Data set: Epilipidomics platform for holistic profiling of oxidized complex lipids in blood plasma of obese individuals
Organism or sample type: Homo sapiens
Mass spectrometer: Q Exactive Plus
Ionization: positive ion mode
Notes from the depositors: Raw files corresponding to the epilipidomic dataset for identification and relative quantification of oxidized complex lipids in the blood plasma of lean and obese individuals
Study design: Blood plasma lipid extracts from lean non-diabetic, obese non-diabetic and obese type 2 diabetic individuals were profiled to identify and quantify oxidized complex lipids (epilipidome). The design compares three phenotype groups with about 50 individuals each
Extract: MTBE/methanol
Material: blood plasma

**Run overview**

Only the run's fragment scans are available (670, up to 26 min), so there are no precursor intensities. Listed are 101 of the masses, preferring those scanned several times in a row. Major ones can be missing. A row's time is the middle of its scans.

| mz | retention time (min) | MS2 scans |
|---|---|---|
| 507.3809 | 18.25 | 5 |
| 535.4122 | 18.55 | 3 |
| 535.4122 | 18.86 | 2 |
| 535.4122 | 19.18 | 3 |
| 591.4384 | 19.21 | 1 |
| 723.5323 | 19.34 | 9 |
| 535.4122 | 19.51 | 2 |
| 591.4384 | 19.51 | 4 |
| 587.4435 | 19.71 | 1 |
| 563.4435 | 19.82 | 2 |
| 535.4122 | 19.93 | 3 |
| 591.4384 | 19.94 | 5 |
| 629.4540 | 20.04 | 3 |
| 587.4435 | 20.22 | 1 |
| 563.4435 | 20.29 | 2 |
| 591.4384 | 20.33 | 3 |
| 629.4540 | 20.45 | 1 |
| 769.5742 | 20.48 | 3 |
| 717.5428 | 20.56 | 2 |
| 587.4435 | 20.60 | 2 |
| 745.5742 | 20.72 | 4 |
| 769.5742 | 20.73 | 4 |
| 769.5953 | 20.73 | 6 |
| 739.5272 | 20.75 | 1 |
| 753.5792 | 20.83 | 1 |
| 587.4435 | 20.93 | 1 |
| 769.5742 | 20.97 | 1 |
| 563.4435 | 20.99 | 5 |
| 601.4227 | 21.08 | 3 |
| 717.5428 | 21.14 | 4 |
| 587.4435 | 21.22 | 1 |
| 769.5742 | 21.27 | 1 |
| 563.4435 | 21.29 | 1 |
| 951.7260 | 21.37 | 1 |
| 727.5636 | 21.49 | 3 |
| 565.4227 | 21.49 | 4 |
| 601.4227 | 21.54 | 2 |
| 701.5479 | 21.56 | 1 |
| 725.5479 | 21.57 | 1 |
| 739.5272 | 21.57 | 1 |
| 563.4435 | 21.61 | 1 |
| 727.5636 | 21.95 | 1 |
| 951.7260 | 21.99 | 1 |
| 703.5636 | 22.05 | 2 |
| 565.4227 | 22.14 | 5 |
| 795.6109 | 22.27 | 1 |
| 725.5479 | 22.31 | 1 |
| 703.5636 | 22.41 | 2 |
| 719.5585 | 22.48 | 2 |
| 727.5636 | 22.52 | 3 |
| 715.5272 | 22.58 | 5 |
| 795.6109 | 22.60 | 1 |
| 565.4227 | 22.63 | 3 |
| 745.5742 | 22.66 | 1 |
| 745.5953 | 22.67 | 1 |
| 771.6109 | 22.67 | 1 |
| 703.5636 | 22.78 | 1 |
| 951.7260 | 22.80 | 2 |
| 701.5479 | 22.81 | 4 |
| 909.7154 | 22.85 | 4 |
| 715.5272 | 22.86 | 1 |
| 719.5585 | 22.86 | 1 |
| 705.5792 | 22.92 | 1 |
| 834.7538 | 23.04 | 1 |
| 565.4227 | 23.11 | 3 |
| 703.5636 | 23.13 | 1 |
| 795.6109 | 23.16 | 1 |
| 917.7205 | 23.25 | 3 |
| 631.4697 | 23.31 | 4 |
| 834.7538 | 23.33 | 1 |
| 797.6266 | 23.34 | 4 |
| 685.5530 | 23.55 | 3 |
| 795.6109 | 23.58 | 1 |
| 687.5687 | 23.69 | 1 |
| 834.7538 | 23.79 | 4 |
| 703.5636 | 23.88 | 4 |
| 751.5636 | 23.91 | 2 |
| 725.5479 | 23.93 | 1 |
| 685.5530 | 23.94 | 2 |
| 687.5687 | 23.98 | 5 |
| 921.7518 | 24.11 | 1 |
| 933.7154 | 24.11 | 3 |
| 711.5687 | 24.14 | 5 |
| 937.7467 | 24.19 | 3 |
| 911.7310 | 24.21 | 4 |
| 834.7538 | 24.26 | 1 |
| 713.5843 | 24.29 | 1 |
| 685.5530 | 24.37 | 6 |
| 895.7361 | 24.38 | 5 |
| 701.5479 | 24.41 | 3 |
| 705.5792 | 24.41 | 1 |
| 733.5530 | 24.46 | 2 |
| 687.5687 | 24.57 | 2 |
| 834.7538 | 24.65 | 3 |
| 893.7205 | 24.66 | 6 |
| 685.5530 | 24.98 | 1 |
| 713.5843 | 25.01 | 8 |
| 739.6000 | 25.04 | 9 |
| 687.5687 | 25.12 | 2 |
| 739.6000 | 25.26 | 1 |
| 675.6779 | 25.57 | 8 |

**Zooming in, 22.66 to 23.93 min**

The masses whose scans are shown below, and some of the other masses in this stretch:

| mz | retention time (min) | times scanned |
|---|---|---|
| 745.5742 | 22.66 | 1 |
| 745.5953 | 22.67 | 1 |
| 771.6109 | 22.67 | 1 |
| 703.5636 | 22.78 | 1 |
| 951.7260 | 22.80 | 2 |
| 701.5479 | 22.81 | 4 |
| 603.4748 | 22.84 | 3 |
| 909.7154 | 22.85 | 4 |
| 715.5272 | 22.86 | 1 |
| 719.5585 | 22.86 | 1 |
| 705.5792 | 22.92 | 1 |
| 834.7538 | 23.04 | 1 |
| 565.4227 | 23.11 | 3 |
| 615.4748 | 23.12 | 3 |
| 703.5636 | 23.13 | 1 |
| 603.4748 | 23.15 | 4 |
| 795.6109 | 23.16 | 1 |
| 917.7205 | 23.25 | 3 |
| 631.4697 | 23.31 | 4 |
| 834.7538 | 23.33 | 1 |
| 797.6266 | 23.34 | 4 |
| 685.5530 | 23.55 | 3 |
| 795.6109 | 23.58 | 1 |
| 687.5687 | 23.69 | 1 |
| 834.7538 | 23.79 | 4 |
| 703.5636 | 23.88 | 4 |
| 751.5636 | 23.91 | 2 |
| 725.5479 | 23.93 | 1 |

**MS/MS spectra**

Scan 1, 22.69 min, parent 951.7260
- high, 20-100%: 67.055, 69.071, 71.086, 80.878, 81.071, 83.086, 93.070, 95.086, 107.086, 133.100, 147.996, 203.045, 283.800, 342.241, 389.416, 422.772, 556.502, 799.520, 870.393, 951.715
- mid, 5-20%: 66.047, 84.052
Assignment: Low-mass fragments fit 107.086 C8H11+, 95.086 C7H11+, 93.070 C7H9+, 83.086 C6H11+, 81.071 C6H9+. No formula scored well. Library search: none.

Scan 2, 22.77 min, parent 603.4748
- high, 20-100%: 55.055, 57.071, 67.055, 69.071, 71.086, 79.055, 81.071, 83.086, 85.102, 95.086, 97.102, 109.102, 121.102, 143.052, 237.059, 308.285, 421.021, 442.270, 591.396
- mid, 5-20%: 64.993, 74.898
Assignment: Low-mass fragments fit 121.102 C9H13+, 109.102 C8H13+, 97.102 C7H13+, 95.086 C7H11+, 85.102 C6H13+, 83.086 C6H11+, 81.071 C6H9+, 79.055 C6H7+. No formula scored well. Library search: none.

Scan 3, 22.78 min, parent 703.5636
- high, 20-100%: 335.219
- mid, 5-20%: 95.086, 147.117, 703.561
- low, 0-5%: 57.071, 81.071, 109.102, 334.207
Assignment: Tentative composition C45H76NaO4+.

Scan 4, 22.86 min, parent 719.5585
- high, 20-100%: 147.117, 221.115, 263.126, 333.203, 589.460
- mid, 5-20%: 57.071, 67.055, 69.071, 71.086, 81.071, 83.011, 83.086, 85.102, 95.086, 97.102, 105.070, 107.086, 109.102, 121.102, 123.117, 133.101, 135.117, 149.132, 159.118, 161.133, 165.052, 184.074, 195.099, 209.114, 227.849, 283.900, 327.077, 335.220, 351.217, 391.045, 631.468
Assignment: Low-mass fragments fit 161.133 C12H17+, 159.118 C12H15+, 147.117 C11H15+, 133.101 C10H13+, 121.102 C9H13+, 109.102 C8H13+, 107.086 C8H11+, 105.070 C8H9+, 97.102 C7H13+, 95.086 C7H11+, 85.102 C6H13+, 83.086 C6H11+, 81.071 C6H9+. No formula scored well. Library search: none.

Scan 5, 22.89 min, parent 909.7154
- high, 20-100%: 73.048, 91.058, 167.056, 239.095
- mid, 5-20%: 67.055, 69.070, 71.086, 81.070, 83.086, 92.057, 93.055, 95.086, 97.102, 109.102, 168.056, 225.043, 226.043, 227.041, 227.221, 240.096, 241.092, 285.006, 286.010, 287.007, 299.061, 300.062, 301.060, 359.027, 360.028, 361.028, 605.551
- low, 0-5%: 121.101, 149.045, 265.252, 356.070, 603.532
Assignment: Low-mass fragments fit 109.102 C8H13+, 97.102 C7H13+, 95.086 C7H11+, 93.055 C3H9O3+, 83.086 C6H11+, 81.070 C6H9+, 69.070 C5H9+. No formula scored well. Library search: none.

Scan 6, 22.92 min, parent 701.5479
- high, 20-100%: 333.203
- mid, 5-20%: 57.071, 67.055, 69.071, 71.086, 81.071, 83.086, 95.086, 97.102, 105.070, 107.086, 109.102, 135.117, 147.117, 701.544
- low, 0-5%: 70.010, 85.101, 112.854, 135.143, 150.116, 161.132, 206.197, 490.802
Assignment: Tentative composition C45H74NaO4+.

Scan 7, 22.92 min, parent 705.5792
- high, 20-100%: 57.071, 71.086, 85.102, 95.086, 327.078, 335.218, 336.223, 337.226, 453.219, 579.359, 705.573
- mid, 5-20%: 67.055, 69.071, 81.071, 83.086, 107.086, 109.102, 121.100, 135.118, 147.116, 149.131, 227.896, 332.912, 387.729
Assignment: Low-mass fragments fit 135.118 C10H15+, 109.102 C8H13+, 107.086 C8H11+, 95.086 C7H11+, 85.102 C6H13+, 81.071 C6H9+, 71.086 C5H11+, 67.055 C5H7+. No formula scored well. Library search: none.

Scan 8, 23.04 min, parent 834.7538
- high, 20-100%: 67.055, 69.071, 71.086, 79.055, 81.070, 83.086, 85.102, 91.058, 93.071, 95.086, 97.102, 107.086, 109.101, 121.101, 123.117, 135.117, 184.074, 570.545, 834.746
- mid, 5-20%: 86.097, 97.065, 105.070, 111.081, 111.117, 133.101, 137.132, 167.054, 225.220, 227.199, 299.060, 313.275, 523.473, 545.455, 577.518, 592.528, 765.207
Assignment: Low-mass fragments fit 123.117 C9H15+, 121.101 C9H13+, 111.081 C7H11O+, 109.101 C8H13+, 107.086 C8H11+, 105.070 C8H9+, 97.102 C7H13+, 97.065 C6H9O+, 95.086 C7H11+, 93.071 C7H9+, 86.097 C5H12N+, 85.102 C6H13+, 83.086 C6H11+, 81.070 C6H9+, 79.055 C6H7+, 71.086 C5H11+. No formula scored well. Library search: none.

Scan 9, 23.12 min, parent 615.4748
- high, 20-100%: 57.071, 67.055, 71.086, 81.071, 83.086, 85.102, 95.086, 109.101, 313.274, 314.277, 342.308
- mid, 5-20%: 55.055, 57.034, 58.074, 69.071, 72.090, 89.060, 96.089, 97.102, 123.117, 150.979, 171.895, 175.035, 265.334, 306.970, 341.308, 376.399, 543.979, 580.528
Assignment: Low-mass fragments fit 123.117 C9H15+, 109.101 C8H13+, 97.102 C7H13+, 95.086 C7H11+, 89.060 C4H9O2+, 85.102 C6H13+, 83.086 C6H11+, 81.071 C6H9+, 71.086 C5H11+, 69.071 C5H9+. No formula scored well. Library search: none.

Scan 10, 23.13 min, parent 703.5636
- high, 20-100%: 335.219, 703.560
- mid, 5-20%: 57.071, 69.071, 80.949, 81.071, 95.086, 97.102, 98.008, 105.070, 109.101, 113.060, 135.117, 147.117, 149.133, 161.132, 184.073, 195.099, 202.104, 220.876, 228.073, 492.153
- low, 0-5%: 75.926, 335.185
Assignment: Tentative composition C45H76NaO4+.

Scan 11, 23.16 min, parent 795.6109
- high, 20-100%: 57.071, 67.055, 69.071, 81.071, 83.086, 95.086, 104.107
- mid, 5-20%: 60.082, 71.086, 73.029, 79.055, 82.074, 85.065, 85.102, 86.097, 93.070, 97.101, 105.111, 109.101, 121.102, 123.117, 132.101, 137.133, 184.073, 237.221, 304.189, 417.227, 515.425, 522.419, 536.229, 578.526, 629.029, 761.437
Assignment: Low-mass fragments fit 137.133 C10H17+, 123.117 C9H15+, 121.102 C9H13+, 104.107 C5H14NO+, 97.101 C7H13+, 95.086 C7H11+, 93.070 C7H9+, 86.097 C5H12N+, 85.102 C6H13+, 85.065 C5H9O+, 83.086 C6H11+, 81.071 C6H9+, 79.055 C6H7+, 73.029 C3H5O2+, 71.086 C5H11+. No formula scored well. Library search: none.

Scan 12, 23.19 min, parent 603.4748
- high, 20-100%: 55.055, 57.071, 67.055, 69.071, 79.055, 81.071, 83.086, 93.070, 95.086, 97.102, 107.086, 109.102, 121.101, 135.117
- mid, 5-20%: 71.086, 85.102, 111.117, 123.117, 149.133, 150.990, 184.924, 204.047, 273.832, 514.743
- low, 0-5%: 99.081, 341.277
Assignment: Low-mass fragments fit 135.117 C10H15+, 123.117 C9H15+, 111.117 C8H15+, 109.102 C8H13+, 107.086 C8H11+, 97.102 C7H13+, 95.086 C7H11+, 93.070 C7H9+, 85.102 C6H13+, 83.086 C6H11+, 81.071 C6H9+, 79.055 C6H7+, 71.086 C5H11+, 69.071 C5H9+. Candidate ion formulas, none certain: C34H68O6P+ 0.49. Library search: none.

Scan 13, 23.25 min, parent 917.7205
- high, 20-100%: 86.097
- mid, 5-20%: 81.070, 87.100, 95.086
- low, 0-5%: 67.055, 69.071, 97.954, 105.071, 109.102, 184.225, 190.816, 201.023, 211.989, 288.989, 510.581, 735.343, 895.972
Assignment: Low-mass fragments fit 95.086 C7H11+, 86.097 C5H12N+, 81.070 C6H9+. No formula scored well. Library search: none.

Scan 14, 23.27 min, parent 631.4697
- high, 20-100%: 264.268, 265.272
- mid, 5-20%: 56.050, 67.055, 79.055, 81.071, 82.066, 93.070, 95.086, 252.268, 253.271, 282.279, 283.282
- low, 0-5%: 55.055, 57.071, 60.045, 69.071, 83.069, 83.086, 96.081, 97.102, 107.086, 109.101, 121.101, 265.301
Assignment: Low-mass fragments fit 95.086 C7H11+, 93.070 C7H9+, 82.066 C5H8N+, 81.071 C6H9+, 79.055 C6H7+, 67.055 C5H7+. No formula scored well. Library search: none.

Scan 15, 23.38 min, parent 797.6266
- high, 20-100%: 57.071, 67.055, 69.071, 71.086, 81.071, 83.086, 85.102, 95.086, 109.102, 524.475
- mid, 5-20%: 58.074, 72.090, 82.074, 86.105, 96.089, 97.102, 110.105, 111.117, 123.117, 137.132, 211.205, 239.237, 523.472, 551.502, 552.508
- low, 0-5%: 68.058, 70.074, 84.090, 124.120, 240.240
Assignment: Low-mass fragments fit 123.117 C9H15+, 111.117 C8H15+, 109.102 C8H13+, 97.102 C7H13+, 95.086 C7H11+, 85.102 C6H13+, 83.086 C6H11+, 81.071 C6H9+, 71.086 C5H11+, 69.071 C5H9+. No formula scored well. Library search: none.

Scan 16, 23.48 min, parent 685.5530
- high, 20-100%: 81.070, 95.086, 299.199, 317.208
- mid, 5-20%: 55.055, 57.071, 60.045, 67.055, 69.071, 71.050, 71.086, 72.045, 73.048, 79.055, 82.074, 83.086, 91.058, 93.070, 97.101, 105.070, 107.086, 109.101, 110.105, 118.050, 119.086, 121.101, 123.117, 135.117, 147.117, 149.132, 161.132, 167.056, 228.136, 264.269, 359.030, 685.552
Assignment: Tentative composition C45H74NaO3+. (p = 0.80).
Peaks:
  55.055 C4H7+
  57.071 C4H9+
  67.055 C5H7+
  69.071 C5H9+
  71.050 C4H7O+
  71.086 C5H11+
  79.055 C6H7+
  81.070 C6H9+
  83.086 C6H11+
  93.070 C7H9+
  95.086 C7H11+
  97.101 C7H13+
  105.070 C8H9+
  107.086 C8H11+
  109.101 C8H13+
  119.086 C9H11+
  121.101 C9H13+
  123.117 C9H15+
  135.117 C10H15+
  147.117 C11H15+
  149.132 C11H17+
  299.199 C18H28NaO2+
  685.552 C45H74NaO3+ (precursor)

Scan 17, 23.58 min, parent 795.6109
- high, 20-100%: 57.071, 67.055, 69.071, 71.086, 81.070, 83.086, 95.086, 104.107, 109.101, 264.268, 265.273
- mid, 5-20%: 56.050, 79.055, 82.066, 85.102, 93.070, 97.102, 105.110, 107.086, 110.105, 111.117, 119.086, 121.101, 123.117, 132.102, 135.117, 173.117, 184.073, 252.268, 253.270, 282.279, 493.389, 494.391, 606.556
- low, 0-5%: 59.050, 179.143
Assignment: Low-mass fragments fit 132.102 C6H14NO2+, 123.117 C9H15+, 119.086 C9H11+, 111.117 C8H15+, 109.101 C8H13+, 107.086 C8H11+, 104.107 C5H14NO+, 97.102 C7H13+, 95.086 C7H11+, 93.070 C7H9+, 85.102 C6H13+, 83.086 C6H11+, 82.066 C5H8N+, 81.070 C6H9+, 79.055 C6H7+, 71.086 C5H11+. No formula scored well. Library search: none.

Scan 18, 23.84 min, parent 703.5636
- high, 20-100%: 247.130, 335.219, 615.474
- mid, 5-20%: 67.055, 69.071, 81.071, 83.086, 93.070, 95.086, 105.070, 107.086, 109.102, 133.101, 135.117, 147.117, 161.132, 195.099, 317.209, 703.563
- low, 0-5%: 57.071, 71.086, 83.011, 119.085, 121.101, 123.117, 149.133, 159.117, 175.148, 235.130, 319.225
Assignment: Tentative composition C45H76NaO4+.

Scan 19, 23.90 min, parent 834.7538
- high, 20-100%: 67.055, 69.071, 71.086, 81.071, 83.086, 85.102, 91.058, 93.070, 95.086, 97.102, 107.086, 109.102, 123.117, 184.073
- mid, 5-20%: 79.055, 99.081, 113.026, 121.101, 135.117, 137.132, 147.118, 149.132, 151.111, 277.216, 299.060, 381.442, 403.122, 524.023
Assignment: Low-mass fragments fit 147.118 C11H15+, 123.117 C9H15+, 109.102 C8H13+, 107.086 C8H11+, 99.081 C6H11O+, 97.102 C7H13+, 95.086 C7H11+, 93.070 C7H9+, 85.102 C6H13+, 83.086 C6H11+, 81.071 C6H9+, 71.086 C5H11+. No formula scored well. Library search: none.

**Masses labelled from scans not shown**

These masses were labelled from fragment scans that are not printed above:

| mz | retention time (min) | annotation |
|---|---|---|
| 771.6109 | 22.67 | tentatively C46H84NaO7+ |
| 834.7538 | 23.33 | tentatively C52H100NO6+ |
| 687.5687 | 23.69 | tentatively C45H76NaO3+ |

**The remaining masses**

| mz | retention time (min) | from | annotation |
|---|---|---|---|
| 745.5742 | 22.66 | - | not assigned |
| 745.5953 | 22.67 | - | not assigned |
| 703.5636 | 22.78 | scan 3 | tentatively C45H76NaO4+ |
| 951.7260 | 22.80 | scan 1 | not assigned |
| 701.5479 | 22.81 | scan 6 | tentatively C45H74NaO4+ |
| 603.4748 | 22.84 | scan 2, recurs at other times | not assigned (perhaps background, or a peak's tail) |
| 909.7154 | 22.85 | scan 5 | not assigned |
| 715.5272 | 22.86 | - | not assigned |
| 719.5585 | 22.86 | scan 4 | not assigned |
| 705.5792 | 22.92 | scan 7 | not assigned |
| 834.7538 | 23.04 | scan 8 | not assigned |
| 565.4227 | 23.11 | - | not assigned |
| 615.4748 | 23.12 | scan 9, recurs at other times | not assigned (perhaps background, or a peak's tail) |
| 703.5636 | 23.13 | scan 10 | tentatively C45H76NaO4+ |
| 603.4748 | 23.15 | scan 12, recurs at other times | not assigned (perhaps background, or a peak's tail) |
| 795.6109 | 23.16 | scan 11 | not assigned |
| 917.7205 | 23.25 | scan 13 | not assigned |
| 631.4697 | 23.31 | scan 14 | not assigned |
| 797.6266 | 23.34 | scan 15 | not assigned |
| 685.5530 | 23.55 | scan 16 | tentatively C45H74NaO3+ |
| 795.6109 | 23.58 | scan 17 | not assigned |
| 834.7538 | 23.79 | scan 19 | not assigned |
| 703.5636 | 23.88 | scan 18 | tentatively C45H76NaO4+ |
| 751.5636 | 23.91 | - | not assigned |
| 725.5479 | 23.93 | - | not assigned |